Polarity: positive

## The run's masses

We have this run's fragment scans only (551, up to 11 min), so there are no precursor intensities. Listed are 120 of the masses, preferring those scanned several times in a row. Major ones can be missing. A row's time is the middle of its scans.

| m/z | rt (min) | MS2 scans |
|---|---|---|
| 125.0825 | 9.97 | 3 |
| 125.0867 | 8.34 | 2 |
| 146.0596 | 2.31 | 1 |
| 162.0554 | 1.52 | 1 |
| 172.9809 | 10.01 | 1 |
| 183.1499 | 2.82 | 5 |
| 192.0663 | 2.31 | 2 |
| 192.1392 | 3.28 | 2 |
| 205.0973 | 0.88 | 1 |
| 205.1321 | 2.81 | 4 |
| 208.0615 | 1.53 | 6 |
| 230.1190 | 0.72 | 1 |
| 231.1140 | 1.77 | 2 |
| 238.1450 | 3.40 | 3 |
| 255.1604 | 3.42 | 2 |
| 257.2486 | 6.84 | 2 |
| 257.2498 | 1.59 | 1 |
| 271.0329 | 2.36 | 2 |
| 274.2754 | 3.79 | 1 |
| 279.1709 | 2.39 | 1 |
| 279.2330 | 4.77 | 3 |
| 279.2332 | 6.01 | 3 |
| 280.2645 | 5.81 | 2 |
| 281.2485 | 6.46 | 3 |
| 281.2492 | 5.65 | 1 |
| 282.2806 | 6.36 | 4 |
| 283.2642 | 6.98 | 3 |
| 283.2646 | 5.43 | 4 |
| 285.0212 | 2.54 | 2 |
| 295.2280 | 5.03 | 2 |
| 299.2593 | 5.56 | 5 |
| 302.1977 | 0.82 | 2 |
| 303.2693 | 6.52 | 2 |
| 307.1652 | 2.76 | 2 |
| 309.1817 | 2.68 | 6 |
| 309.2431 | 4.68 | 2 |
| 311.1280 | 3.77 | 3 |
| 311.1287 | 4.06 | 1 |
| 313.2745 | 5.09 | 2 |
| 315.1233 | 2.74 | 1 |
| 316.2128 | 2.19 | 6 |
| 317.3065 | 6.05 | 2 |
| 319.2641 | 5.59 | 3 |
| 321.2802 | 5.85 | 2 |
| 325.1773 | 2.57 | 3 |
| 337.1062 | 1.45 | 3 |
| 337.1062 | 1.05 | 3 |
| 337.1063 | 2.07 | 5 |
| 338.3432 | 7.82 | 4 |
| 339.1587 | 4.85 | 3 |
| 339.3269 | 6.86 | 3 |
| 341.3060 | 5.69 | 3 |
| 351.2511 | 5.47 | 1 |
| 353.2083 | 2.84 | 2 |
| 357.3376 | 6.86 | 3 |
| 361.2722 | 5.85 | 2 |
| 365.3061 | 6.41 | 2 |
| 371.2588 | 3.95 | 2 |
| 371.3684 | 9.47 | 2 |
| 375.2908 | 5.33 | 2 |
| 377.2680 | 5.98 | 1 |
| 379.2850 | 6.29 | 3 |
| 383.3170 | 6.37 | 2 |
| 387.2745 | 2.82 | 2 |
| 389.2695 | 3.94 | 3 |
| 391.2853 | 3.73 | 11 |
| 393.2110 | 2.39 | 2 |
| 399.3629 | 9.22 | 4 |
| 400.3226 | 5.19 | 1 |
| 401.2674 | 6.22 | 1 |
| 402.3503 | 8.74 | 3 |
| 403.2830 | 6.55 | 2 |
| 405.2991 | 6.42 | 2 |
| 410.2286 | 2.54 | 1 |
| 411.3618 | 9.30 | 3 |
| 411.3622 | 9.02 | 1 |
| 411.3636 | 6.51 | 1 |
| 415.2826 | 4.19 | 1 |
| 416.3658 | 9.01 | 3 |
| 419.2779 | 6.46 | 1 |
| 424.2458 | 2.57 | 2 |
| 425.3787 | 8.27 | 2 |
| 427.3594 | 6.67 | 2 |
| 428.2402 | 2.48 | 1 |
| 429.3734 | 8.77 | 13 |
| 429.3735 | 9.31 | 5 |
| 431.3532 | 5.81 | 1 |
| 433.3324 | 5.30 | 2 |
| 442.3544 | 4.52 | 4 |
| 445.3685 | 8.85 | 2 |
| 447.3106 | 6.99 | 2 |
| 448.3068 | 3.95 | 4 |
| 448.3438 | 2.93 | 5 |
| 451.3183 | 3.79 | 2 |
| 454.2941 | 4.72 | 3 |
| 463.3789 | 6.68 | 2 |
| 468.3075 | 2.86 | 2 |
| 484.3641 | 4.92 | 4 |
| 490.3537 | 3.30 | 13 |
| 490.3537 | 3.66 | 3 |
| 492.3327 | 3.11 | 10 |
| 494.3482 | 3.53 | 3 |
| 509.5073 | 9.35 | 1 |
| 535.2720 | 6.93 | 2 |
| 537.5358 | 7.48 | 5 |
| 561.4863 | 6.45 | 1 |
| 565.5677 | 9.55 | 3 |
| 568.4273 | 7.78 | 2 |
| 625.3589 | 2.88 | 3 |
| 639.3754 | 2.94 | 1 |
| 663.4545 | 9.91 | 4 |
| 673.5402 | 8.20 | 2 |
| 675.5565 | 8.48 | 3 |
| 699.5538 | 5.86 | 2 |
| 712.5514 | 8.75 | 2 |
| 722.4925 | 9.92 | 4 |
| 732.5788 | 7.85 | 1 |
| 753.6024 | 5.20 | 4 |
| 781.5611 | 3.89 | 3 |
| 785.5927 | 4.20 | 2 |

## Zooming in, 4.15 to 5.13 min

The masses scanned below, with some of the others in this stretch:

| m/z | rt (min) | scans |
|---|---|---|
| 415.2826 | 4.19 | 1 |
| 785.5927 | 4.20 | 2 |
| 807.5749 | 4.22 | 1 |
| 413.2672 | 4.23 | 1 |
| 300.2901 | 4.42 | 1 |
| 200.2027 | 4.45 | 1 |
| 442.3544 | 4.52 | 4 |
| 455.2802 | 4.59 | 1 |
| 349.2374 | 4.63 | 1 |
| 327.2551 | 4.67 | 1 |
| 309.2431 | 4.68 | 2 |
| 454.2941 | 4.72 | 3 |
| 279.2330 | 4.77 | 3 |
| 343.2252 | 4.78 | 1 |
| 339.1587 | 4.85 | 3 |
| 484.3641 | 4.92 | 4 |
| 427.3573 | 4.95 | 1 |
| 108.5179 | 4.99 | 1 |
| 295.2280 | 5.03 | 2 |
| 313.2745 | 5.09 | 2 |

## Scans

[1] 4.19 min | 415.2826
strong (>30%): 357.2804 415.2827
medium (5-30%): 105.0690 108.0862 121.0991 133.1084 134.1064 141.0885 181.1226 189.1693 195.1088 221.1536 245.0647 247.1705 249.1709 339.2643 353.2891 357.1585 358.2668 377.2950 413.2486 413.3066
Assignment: Likely formula C24H40O4 ([M+Na]+, ion C24H40NaO4+). Class: Steroids and steroid derivatives.
Ranked candidates for C24H40O4 [M+Na]+:
Deoxycholic acid, CC(CCC(=O)O)C1CCC2C3CCC4CC(O)CCC4(C)C3CC(O)C12C (10%)
ChenoDeoxyCholic acid, CC(CCC(=O)O)C1CCC2C3C(O)CC4CC(O)CCC4(C)C3CCC12C (6%)
not listed (84%)
Assigned peaks:
105.0690 = C8H9+
141.0885 = C6H14NaO2+
181.1226 = C11H17O2+
221.1536 = C14H21O2+
247.1705 = C16H23O2+
339.2643 = C22H36NaO+ (loss of C2H4O3)
357.2804 = C24H37O2+
415.2827 = precursor

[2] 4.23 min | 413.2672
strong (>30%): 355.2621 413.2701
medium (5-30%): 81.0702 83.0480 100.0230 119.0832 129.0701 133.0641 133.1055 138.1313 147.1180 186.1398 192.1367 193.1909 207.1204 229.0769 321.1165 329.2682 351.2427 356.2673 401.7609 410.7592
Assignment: Small ions: 129.0701 C10H9+, 81.0702 C6H9+.

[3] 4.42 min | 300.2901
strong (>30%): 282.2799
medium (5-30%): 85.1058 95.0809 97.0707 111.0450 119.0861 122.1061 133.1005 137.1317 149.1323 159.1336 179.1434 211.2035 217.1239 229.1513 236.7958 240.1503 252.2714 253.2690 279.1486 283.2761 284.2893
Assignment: Composition C18H38NO2+; not identified further.
Assigned peaks:
119.0861 = C9H11+
133.1005 = C10H13+
137.1317 = C10H17+
149.1323 = C11H17+
282.2799 = C18H36NO+ (loss of H2O)

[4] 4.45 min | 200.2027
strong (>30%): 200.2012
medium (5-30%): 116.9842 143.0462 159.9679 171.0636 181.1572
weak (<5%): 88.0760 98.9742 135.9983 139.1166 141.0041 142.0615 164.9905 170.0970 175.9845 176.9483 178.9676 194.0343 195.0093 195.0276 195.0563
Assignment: Small ions: 88.0760 C4H10NO+.

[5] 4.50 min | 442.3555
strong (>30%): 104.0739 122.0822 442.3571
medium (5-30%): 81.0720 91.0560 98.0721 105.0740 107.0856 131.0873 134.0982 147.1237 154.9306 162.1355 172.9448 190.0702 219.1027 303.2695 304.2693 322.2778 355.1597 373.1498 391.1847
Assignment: Small ions: 147.1237 C5H15N4O+, 107.0856 C8H11+.

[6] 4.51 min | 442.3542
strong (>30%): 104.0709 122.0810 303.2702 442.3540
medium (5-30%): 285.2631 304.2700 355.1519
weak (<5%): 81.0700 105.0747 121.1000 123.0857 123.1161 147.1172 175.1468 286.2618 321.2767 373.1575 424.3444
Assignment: Small ions: 147.1172 C11H15+, 122.0810 C4H12NO3+, 104.0709 C4H10NO2+, 81.0700 C6H9+.

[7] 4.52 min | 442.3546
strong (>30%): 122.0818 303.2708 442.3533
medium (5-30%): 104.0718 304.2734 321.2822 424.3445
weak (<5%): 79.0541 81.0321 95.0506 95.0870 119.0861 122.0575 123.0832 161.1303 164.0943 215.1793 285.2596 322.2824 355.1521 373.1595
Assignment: Losses from the precursor: H2O to 424.3445. Small ions: 122.0818 C4H12NO3+, 119.0861 C9H11+.

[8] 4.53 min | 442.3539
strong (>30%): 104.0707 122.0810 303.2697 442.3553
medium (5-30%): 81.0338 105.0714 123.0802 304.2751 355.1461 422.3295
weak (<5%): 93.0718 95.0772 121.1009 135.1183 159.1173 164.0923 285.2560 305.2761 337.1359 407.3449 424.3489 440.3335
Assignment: Formula candidates: C25H48NO5+, score 0.58. Under C25H48NO5+: assigned ions: 164.0923 C6H14NO4+, 159.1173 C12H15+, 123.0802 C8H11O+, 122.0810 C4H12NO3+, 121.1009 C9H13+, 104.0707 C4H10NO2+, 81.0338 C5H5O+.

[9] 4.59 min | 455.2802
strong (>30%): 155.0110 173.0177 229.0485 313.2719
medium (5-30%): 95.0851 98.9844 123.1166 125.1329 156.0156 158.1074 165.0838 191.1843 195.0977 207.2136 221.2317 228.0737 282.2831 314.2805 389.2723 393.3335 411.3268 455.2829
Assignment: Small ions: 125.1329 C9H17+, 123.1166 C9H15+, 95.0851 C7H11+.

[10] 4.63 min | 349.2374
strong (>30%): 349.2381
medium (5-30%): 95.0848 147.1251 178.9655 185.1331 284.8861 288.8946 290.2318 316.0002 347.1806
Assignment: Tentative composition C21H33O4+.

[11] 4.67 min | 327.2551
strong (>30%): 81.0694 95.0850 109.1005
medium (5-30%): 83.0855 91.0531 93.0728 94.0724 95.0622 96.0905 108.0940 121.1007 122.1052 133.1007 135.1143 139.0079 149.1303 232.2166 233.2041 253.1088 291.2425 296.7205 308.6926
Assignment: Tentative composition C19H35O4+.
Assigned peaks:
81.0694 = C6H9+
83.0855 = C6H11+
91.0531 = C7H7+
95.0850 = C7H11+
109.1005 = C8H13+
121.1007 = C9H13+
133.1007 = C10H13+

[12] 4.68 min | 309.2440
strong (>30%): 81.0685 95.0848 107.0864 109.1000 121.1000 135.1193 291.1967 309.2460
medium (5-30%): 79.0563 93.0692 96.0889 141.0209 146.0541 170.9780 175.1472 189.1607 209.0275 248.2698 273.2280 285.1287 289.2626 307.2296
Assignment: Tentative composition C19H33O3+.

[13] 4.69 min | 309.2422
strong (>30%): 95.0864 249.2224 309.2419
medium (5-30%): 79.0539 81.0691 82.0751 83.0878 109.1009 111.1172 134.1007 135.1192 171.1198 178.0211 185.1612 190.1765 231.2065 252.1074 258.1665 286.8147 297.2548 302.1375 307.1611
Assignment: Composition C19H33O3+; not identified further.

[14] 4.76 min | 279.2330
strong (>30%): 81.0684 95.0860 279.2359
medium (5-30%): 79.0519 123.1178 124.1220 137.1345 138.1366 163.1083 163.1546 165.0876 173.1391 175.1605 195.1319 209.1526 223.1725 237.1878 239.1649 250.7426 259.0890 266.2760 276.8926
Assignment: Small ions: 123.1178 C9H15+, 95.0860 C7H11+.

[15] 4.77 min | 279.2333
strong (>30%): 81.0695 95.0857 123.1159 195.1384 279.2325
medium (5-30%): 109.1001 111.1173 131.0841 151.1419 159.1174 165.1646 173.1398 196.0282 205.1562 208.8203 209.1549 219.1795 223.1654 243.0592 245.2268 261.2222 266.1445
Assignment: Composition C18H31O2+; not identified further.

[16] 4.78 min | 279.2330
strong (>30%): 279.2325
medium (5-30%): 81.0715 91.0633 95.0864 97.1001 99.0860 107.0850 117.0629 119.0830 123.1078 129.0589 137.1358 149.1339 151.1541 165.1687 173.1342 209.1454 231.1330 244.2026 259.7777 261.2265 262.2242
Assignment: Composition C18H31O2+; not identified further.

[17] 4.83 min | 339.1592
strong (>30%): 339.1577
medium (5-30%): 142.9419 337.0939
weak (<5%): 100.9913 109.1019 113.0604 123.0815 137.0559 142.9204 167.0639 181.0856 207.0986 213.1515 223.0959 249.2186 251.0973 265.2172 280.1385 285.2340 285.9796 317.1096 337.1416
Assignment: Tentative composition C21H23O4+.

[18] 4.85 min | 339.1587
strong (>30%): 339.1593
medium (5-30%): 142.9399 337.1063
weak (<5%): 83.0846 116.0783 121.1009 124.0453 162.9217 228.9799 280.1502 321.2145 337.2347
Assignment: Small ions: 121.1009 C9H13+, 83.0846 C6H11+.

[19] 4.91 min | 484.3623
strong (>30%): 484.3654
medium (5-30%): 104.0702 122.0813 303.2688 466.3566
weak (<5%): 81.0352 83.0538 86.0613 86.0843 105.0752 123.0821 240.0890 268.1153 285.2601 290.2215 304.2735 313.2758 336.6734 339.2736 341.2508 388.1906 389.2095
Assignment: Tentative composition C27H50NO6+. A better scan would help confirm this.
Assigned peaks:
104.0702 = C4H10NO2+
122.0813 = C4H12NO3+
303.2688 = C21H35O+
484.3654 = precursor

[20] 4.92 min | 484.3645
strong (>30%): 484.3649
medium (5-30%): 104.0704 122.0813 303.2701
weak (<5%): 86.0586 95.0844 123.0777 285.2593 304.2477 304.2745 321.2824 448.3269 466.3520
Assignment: Tentative composition C27H50NO6+.
Assigned peaks:
95.0844 = C7H11+
104.0704 = C4H10NO2+
122.0813 = C4H12NO3+
304.2477 = C16H34NO4+
466.3520 = C27H48NO5+ (loss of H2O)
484.3649 = precursor

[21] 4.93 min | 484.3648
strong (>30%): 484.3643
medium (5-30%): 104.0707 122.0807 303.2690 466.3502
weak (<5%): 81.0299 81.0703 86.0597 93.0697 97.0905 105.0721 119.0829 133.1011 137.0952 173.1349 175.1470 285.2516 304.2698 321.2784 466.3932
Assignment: Tentative composition C27H50NO6+.
Assigned peaks:
81.0703 = C6H9+
86.0597 = C4H8NO+
93.0697 = C7H9+
104.0707 = C4H10NO2+
122.0807 = C4H12NO3+
133.1011 = C10H13+
137.0952 = C9H13O+
175.1470 = C13H19+
303.2690 = C21H35O+
321.2784 = C21H37O2+
466.3502 = C27H48NO5+ (loss of H2O)
484.3643 = precursor

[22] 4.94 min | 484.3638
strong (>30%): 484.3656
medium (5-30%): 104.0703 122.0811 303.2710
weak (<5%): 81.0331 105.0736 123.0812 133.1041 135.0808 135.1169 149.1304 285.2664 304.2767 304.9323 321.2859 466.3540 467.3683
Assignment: Tentative composition C27H50NO6+.
Assigned peaks:
81.0331 = C5H5O+
104.0703 = C4H10NO2+
122.0811 = C4H12NO3+
123.0812 = C8H11O+
135.0808 = C9H11O+
135.1169 = C10H15+
466.3540 = C27H48NO5+ (loss of H2O)
484.3656 = precursor

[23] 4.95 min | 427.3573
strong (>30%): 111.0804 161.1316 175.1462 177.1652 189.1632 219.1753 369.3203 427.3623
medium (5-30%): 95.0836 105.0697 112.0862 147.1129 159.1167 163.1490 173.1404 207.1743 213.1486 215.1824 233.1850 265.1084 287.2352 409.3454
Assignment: Losses from the precursor: H2O to 409.3454. Small ions: 163.1490 C12H19+, 161.1316 C12H17+, 159.1167 C12H15+, 105.0697 C8H9+.

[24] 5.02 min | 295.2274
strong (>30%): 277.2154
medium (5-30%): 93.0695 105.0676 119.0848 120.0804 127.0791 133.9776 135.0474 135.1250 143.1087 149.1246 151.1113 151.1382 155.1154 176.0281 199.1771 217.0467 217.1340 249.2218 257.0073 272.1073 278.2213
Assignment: Composition C18H31O3+; not identified further.
Assigned peaks:
93.0695 = C7H9+
119.0848 = C9H11+
151.1113 = C10H15O+
249.2218 = C17H29O+ (loss of CH2O2)
277.2154 = C18H29O2+ (loss of H2O)

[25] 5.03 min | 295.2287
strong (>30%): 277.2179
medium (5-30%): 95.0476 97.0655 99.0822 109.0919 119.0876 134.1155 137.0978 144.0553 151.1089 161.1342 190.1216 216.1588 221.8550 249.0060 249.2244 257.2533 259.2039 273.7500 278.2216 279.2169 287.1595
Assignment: Tentative composition C18H31O3+. Some main peaks are unassigned, so the spectrum may be mixed.

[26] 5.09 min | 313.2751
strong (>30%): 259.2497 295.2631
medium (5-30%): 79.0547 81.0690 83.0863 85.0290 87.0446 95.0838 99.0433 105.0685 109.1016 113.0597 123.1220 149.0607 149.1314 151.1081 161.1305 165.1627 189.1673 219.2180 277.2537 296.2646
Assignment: Tentative composition C19H37O3+.
Assigned peaks:
79.0547 = C6H7+
81.0690 = C6H9+
83.0863 = C6H11+
85.0290 = C4H5O2+
87.0446 = C4H7O2+
99.0433 = C5H7O2+
109.1016 = C8H13+
113.0597 = C6H9O2+
149.1314 = C11H17+
165.1627 = C12H21+
277.2537 = C19H33O+ (loss of 2 H2O)
295.2631 = C19H35O2+ (loss of H2O)

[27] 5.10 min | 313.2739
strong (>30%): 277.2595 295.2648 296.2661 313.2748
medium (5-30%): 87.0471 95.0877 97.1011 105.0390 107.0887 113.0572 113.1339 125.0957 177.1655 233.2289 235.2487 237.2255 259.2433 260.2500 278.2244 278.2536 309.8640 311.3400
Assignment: Composition C19H37O3+; not identified further. Some main peaks are unassigned, so the spectrum may be mixed.

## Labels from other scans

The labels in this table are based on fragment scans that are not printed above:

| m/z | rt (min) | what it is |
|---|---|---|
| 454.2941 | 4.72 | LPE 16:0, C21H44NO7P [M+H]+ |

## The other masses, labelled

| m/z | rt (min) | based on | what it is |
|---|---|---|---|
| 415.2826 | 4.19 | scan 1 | probably C24H40O4 [M+Na]+ |
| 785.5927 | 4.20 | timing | probably [2M+H]+ of the molecule that gives 415.2826 (C24H40O4) |
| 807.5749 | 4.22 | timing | probably [2M+Na]+ of the molecule that gives 415.2826 (C24H40O4) |
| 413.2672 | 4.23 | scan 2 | unknown |
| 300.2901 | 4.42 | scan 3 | C18H38NO2+ |
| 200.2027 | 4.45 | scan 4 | unknown |
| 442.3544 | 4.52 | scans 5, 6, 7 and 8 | unknown |
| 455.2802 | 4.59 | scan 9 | unknown |
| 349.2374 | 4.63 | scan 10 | tentatively C21H33O4+ |
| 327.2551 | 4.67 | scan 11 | tentatively C19H35O4+ |
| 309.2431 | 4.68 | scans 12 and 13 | tentatively C19H33O3+ |
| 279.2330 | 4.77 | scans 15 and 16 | probably C18H31O2+ |
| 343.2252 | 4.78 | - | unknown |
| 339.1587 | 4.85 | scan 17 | tentatively C21H23O4+ |
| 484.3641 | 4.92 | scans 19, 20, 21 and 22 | tentatively C27H50NO6+ |
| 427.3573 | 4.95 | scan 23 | unknown |
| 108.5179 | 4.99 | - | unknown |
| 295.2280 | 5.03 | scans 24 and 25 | C18H31O3+ |
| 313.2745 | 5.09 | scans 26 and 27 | tentatively C19H37O3+ |

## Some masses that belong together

- At 4.19 min, 3 masses probably come from one molecule, C24H40O4: 415.2826 [M+Na]+, 785.5927 [2M+H]+ and 807.5749 [2M+Na]+.